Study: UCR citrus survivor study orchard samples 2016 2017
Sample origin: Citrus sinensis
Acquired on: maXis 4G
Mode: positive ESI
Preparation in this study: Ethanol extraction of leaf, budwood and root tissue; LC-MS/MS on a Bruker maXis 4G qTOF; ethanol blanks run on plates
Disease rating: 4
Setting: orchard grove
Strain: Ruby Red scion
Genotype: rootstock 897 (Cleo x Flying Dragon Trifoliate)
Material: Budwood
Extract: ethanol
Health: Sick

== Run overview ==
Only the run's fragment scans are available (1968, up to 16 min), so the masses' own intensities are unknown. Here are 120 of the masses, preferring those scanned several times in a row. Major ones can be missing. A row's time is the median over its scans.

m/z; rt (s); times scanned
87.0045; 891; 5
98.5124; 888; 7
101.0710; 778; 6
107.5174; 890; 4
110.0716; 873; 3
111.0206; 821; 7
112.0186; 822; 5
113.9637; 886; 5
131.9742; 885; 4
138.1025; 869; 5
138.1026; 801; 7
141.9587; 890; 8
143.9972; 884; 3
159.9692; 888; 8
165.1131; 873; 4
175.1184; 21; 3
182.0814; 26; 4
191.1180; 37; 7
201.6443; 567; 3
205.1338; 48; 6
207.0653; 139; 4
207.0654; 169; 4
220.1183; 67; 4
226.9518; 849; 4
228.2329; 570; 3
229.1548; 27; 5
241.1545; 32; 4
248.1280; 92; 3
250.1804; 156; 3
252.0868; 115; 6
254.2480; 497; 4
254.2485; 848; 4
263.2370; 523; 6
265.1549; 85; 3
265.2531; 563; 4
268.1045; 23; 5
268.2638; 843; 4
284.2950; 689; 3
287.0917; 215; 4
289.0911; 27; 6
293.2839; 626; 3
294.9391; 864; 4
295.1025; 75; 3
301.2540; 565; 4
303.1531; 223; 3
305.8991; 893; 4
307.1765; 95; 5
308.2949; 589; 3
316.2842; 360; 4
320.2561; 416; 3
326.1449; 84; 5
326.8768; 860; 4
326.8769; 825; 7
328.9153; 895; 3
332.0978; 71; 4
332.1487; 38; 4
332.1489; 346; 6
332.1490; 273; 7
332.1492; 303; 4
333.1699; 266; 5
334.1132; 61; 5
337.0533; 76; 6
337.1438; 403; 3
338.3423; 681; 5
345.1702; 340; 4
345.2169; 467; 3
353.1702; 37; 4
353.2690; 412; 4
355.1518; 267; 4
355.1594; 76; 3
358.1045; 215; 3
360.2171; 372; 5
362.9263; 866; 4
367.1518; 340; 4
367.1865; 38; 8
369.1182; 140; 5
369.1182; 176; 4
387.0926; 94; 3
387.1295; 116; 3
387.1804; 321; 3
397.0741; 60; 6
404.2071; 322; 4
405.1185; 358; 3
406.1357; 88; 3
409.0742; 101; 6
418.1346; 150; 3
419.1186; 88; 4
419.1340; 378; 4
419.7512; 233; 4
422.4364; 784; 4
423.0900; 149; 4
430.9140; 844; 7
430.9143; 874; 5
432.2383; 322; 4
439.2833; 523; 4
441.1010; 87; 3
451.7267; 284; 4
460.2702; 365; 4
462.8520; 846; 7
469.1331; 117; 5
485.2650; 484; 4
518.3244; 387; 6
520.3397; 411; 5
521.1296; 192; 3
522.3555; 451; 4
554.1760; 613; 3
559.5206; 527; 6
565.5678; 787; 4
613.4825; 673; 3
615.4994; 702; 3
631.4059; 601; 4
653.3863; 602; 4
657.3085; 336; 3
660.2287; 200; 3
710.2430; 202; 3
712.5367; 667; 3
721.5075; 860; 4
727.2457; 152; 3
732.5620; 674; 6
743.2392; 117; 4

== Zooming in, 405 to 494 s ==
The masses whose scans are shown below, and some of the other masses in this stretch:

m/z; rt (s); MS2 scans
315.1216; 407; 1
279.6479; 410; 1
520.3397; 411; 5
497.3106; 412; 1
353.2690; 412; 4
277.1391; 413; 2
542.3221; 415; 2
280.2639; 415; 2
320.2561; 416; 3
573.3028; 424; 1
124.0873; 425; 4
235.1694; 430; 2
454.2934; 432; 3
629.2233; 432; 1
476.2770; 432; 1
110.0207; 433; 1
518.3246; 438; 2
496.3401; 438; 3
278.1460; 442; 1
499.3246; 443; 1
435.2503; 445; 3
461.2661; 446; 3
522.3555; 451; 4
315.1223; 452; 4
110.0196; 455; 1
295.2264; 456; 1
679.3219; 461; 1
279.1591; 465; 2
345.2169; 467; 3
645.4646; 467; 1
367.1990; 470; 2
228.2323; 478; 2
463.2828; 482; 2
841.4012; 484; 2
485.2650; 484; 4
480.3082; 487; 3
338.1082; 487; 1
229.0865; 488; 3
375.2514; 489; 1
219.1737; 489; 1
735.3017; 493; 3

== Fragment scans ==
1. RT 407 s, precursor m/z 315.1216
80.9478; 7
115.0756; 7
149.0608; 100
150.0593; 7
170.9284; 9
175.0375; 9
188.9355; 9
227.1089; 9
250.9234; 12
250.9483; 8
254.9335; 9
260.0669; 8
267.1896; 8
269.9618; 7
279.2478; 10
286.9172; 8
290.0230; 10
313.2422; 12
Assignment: Ion formula probably C18H19O5+. This scan alone may not settle the call.
Assigned peaks:
  149.0608 C9H9O2+ (loss of C9H10O3)
  115.0756 C6H11O2+

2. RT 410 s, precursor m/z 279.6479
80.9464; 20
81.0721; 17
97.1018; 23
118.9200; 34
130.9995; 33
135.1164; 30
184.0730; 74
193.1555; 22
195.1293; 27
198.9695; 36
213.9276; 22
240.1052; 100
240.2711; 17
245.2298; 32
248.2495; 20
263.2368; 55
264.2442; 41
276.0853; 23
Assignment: No confident formula. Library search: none.

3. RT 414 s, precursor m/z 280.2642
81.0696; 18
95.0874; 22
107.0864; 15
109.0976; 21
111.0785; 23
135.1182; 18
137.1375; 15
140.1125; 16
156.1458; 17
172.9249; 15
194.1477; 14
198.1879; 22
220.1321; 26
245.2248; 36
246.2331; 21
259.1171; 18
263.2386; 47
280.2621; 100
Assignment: The ion is C18H34NO+.

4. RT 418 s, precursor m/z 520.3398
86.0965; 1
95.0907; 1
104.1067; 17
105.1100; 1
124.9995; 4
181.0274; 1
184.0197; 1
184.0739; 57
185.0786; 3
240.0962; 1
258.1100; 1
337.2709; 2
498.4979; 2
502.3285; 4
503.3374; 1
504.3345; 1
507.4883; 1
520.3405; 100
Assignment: Lipid: LPC 18:2 (C26H50NO7P, [M+H]+).
Assigned peaks:
  520.3405 C26H51NO7P+ (precursor)
  502.3285 C26H49NO6P+ (loss of H2O)
  184.0739 C5H15NO4P+
  124.9995 C2H6O4P+
  104.1067 C5H14NO+

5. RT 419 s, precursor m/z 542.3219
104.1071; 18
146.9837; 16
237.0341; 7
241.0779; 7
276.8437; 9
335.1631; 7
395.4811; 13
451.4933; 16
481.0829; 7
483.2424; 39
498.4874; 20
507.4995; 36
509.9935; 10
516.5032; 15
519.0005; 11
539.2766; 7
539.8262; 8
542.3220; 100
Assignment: Appears at about the same time as scan 4, and the two masses fit one molecule, C26H50NO7P, as [M+H]+ there and [M+Na]+ here. The ion is then C26H50NNaO7P+.

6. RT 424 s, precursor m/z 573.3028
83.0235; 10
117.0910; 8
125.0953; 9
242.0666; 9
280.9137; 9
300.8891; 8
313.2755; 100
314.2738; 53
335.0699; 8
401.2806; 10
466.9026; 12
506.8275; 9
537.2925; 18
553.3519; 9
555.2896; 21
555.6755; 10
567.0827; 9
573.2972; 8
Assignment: Tentatively the lipid LPI 16:0 (C25H49O12P, [M+H]+).
Assigned peaks:
  573.2972 C25H50O12P+ (precursor)
  401.2806 C22H42O4P+ (loss of C3H8O8)
  313.2755 C19H37O3+
  125.0953 C8H13O+
  117.0910 C6H13O2+

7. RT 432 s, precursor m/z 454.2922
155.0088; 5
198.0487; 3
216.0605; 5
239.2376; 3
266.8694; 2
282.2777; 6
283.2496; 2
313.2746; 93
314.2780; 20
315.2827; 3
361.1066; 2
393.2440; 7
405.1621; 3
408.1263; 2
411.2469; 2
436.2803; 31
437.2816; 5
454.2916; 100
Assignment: LPE 16:0, C21H44NO7P, [M+H]+; lysophosphatidylethanolamine by its class-specific fragments.
Assigned peaks:
  454.2916 C21H45NO7P+ (precursor)
  313.2746 C19H37O3+ (loss of C2H8NO4P)

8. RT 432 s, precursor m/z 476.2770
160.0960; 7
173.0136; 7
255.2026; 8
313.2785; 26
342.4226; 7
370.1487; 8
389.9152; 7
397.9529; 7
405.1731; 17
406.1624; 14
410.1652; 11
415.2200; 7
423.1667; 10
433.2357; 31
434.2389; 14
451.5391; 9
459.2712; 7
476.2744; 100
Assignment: Comes out with scan 7, and together they fit one molecule, C21H44NO7P, as [M+H]+ there and [M+Na]+ here. The ion is then C21H44NNaO7P+.

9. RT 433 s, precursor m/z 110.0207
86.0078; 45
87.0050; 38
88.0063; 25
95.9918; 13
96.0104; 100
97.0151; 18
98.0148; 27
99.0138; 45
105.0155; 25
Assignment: Likely inorganic or metal-containing ion. This scan alone may not settle the call.

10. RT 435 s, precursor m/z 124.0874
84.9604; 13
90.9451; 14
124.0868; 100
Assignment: Ion formula probably C6H10N3+. This scan alone may not settle the call.

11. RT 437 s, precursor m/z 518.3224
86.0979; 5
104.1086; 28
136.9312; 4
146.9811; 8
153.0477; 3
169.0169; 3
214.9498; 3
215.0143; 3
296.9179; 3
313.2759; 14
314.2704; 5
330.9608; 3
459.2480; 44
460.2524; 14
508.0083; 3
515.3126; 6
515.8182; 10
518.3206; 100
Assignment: Likely the lipid LPC 16:0 (C24H50NO7P, [M+Na]+).
Assigned peaks:
  518.3206 C24H50NNaO7P+ (precursor)
  459.2480 C21H41NaO7P+ (loss of C3H9N)
  314.2704 C18H36NO3+
  313.2759 C22H35N+•
  146.9811 C2H5NaO4P+

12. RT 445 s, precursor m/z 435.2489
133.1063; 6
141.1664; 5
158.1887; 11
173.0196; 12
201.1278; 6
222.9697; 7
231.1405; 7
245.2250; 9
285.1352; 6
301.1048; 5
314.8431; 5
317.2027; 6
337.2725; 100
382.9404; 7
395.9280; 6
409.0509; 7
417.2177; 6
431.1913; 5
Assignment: Tentatively the lipid LPA 18:2 (C21H39O7P, [M+H]+). This scan alone may not settle the call.
Assigned peaks:
  337.2725 C21H37O3+ (loss of H3PO4)
  201.1278 C14H17O+

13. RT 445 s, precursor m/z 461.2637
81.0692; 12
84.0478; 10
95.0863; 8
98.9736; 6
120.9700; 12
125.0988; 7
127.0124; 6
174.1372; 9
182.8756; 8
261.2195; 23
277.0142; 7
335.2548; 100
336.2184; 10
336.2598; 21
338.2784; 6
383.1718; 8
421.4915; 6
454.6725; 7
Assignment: Ion formula probably C21H43NaO7P+.
Assigned peaks:
  335.2548 C19H36NaO3+ (loss of C2H7O4P)
  261.2195 C16H30NaO+
  95.0863 C7H11+
  81.0692 C6H9+

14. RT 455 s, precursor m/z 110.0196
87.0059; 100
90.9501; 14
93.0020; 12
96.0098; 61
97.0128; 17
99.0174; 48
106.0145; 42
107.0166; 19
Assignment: Likely inorganic or metal-containing ion. This scan alone may not settle the call.

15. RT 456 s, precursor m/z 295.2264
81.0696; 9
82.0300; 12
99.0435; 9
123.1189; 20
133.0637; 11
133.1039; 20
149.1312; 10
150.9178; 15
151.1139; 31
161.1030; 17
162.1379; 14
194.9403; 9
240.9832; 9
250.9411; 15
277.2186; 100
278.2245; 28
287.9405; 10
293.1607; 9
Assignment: Ion formula probably C18H31O3+.

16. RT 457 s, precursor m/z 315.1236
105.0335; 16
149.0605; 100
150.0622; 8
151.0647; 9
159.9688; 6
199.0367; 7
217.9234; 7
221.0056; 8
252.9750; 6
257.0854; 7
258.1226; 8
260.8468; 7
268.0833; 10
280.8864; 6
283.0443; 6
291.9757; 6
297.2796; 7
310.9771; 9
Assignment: Tentatively Diethylene glycol dibenzoate, O=C(OCCOCCOC(=O)c1ccccc1)c1ccccc1 or a related isomer (C18H18O5, [M+H]+).
Candidates for C18H18O5 [M+H]+, with the chance of each:
  Diethylene glycol dibenzoate, O=C(OCCOCCOC(=O)c1ccccc1)c1ccccc1, p=0.43
  none of these, p=0.57
Assigned peaks:
  149.0605 C9H9O2+ (loss of C9H10O3)
  105.0335 C7H5O+

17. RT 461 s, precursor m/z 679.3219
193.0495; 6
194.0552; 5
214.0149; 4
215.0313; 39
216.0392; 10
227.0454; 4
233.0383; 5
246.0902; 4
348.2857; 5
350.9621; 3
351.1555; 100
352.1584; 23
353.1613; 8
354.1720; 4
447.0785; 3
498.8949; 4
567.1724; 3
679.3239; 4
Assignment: Ion formula probably C40H48NaO8+. This scan alone may not settle the call.
Assigned peaks:
  679.3239 C40H48NaO8+ (precursor)
  351.1555 C20H24NaO4+
  216.0392 C10H9NaO4+•
  215.0313 C10H8NaO4+
  193.0495 C10H9O4+

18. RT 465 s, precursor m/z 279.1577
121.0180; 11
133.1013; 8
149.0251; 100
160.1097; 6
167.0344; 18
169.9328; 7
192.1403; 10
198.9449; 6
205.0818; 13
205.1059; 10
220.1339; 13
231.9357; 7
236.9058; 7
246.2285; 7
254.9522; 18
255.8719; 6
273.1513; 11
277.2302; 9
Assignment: Ion formula probably C16H23O4+. This scan alone may not settle the call. Much of the strong signal is not assigned to this ion.

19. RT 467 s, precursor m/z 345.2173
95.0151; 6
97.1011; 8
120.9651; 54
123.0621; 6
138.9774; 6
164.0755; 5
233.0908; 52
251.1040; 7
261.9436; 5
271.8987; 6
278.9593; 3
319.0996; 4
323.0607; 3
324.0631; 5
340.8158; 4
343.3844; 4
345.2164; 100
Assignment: The ion is C16H35NaO4P+.

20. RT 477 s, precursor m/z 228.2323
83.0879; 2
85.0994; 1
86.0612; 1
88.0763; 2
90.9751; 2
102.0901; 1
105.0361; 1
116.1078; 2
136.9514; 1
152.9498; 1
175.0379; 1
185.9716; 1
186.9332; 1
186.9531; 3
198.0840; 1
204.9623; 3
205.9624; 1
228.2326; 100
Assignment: Ion formula probably C14H30NO+.

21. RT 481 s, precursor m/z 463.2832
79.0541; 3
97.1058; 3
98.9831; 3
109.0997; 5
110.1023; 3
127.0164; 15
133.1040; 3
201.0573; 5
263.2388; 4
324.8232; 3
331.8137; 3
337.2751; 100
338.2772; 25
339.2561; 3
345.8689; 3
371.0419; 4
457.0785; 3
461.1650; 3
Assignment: [M+H]+ of C23H43O7P; probably CCCCCC=CCC=CCCCCCCCC(=O)OCC(O)COP(=O)(O)OCC or a near isomer. Class: Glycerophospholipids.
Assigned peaks:
  337.2751 C21H37O3+ (loss of C2H7O4P)
  127.0164 C2H8O4P+

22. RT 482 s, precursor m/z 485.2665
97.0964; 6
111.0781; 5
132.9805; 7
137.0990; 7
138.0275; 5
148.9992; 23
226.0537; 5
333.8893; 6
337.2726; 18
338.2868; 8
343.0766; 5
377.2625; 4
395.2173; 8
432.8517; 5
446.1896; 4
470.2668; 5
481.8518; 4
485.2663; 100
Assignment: Comes out with scan 21, and the two masses fit one molecule, C23H43O7P, as [M+H]+ there and [M+Na]+ here. The ion is then C23H43NaO7P+.

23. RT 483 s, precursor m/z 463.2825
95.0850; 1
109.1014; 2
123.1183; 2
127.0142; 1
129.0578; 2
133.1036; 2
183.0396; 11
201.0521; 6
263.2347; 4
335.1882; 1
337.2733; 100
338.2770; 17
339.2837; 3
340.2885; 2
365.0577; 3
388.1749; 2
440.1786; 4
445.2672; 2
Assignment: C23H44O7P+; most likely C23H43O7P as [M+H]+. No structure assigned. Class: Glycerophospholipids. This scan alone may not settle the call.
Candidates for C23H43O7P [M+H]+, with the chance of each:
  CCCCCC=CCC=CCCCCCCCC(=O)OCC(O)COP(=O)(O)OCC, p=0.45
  CCCCCC=CCC=CCCCCCCCC(=O)OCC(O)COP(=O)(OC)OC (in silico), p=0.04
  CCCCCC=CCC=CCCCCCCCC(=O)OC(CO)COP(=O)(O)OCC (in silico), p=0.03
  none of these, p=0.48
Assigned peaks:
  337.2733 C21H37O3+ (loss of C2H7O4P)
  201.0521 C5H14O6P+

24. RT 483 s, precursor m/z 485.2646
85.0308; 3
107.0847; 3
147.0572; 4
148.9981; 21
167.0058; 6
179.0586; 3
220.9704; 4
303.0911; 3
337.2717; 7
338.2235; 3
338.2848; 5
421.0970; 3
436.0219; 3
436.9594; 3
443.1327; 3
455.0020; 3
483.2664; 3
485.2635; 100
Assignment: Appears at about the same time as scan 21, and together they fit one molecule, C23H43O7P, as [M+H]+ there and [M+Na]+ here. The ion is then C23H43NaO7P+.

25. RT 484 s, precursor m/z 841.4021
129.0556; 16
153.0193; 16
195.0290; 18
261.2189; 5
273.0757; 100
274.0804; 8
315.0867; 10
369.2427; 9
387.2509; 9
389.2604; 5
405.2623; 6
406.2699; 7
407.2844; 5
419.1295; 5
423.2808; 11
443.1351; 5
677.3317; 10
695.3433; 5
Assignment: Ion formula probably C45H61O15+.
Assigned peaks:
  695.3433 C39H51O11+ (loss of C6H10O4)
  677.3317 C39H49O10+ (loss of C6H12O5)
  443.1351 C23H23O9+
  419.1295 C28H19O4+
  405.2623 C24H37O5+
  369.2427 C24H33O3+
  315.0867 C17H15O6+
  273.0757 C15H13O5+
  195.0290 C9H7O5+
  153.0193 C7H5O4+
  129.0556 C6H9O3+

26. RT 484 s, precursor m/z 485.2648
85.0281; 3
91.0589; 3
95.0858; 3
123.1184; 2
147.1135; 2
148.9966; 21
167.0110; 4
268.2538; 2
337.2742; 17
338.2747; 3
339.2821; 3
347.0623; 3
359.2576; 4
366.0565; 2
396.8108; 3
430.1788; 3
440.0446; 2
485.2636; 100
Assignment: Elutes with scan 21, and together they fit one molecule, C23H43O7P, as [M+H]+ there and [M+Na]+ here. That would make the ion C23H43NaO7P+.

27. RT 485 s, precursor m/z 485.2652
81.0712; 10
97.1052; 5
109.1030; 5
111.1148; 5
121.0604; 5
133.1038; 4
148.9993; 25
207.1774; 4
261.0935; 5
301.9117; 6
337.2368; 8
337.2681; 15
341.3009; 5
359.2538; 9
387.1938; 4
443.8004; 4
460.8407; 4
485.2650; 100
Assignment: Appears at about the same time as scan 21, and the two masses fit one molecule, C23H43O7P, as [M+H]+ there and [M+Na]+ here. The ion is then C23H43NaO7P+.

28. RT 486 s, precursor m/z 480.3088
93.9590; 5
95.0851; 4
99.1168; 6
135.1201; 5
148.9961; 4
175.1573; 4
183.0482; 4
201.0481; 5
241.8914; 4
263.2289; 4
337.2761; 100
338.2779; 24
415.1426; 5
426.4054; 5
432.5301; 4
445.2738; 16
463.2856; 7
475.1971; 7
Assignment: Comes out with scan 21, and the two masses fit one molecule, C23H43O7P, as [M+H]+ there and [M+NH4]+ here. That would make the ion C23H47NO7P+.

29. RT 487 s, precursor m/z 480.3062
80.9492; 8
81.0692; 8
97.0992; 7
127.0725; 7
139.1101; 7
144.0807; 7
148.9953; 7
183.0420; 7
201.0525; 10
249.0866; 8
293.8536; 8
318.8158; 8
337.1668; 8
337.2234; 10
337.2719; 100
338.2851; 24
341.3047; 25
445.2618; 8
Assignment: Comes out with scan 21, and the two masses fit one molecule, C23H43O7P, as [M+H]+ there and [M+NH4]+ here. So this ion is probably C23H47NO7P+.

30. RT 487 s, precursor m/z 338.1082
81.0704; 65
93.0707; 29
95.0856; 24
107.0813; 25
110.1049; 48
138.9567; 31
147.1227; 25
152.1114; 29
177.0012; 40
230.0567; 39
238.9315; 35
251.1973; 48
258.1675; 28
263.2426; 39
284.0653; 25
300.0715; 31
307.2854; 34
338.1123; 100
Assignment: Fragments with one fitting formula: 107.0813 C3H11N2O2+, 95.0856 C7H11+, 93.0707 C7H9+, 81.0704 C6H9+. No confident formula. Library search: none.

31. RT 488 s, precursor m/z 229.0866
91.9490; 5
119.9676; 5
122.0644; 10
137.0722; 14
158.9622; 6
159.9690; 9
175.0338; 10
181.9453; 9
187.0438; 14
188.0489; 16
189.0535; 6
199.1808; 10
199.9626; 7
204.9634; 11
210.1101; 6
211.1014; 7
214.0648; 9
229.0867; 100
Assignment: The ion is C14H13O3+. This scan alone may not settle the call.

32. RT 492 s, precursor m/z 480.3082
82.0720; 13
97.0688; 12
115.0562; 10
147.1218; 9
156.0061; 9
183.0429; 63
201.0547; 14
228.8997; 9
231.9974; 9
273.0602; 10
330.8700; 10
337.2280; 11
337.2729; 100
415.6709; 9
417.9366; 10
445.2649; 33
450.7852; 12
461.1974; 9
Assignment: Appears at about the same time as scan 21, and the two masses fit one molecule, C23H43O7P, as [M+H]+ there and [M+NH4]+ here. Tentatively the lipid LPA 20:2 (C23H43O7P, [M+NH4]+).

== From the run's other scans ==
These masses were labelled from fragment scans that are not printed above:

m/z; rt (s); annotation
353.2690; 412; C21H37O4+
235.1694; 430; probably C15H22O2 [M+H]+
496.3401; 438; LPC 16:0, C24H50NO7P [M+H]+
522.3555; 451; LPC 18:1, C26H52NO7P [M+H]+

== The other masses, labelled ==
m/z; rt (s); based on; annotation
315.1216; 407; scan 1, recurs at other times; tentatively C18H19O5+ (perhaps background, or a peak's tail)
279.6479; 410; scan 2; unassigned
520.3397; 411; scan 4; LPC 18:2, C26H50NO7P [M+H]+
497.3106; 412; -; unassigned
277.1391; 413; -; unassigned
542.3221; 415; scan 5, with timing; probably [M+Na]+ of the molecule that gives 520.3397 (LPC 18:2)
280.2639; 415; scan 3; probably C18H34NO+
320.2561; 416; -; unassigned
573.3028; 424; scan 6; tentatively LPI 16:0, C25H49O12P [M+H]+
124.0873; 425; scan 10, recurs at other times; tentatively C6H10N3+ (perhaps background, or a peak's tail)
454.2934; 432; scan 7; LPE 16:0, C21H44NO7P [M+H]+
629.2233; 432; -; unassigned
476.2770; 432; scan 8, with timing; probably [M+Na]+ of the molecule that gives 454.2934 (LPE 16:0)
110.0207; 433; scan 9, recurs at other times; probably an inorganic or metal-containing ion (perhaps background, or a peak's tail)
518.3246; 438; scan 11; likely LPC 16:0, C24H50NO7P [M+Na]+
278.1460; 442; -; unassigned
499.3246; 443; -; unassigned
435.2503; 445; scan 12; tentatively LPA 18:2, C21H39O7P [M+H]+
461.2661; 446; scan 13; tentatively C21H43NaO7P+
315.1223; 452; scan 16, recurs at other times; tentatively Diethylene glycol dibenzoate or an isomer, C18H18O5 [M+H]+, usually a lab contaminant (perhaps background, or a peak's tail)
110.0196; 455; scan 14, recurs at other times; probably an inorganic or metal-containing ion (perhaps background, or a peak's tail)
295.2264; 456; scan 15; tentatively C18H31O3+
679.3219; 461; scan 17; tentatively C40H48NaO8+
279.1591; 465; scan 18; tentatively C16H23O4+ (the spectrum may be mixed)
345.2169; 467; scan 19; probably C16H35NaO4P+
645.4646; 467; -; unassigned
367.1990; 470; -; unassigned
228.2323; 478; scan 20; tentatively C14H30NO+
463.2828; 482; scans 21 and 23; likely CCCCCC=CCC=CCCCCCCCC(=O)OCC(O)COP(=O)(O)OCC or an isomer, C23H43O7P [M+H]+
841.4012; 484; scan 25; tentatively C45H61O15+
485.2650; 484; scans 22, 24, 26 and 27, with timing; probably [M+Na]+ of the molecule that gives 463.2828 (likely CCCCCC=CCC=CCCCCCCCC(=O)OCC(O)COP(=O)(O)OCC or an isomer)
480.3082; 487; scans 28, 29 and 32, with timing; probably [M+NH4]+ of the molecule that gives 463.2828 (likely CCCCCC=CCC=CCCCCCCCC(=O)OCC(O)COP(=O)(O)OCC or an isomer)
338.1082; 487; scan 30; unassigned
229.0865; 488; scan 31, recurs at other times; probably C14H13O3+ (perhaps background, or a peak's tail)
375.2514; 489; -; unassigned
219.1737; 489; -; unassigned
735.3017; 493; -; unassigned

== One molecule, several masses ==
- At 411 s, 2 masses probably come from one molecule, LPC 18:2 (C26H50NO7P): 520.3397 [M+H]+ and 542.3221 [M+Na]+.
- At 432 s, 2 masses probably come from one molecule, LPE 16:0 (C21H44NO7P): 454.2934 [M+H]+ and 476.2770 [M+Na]+.
- At 482 s, 3 masses probably come from one molecule, likely CCCCCC=CCC=CCCCCCCCC(=O)OCC(O)COP(=O)(O)OCC or an isomer (C23H43O7P): 463.2828 [M+H]+, 485.2650 [M+Na]+ and 480.3082 [M+NH4]+.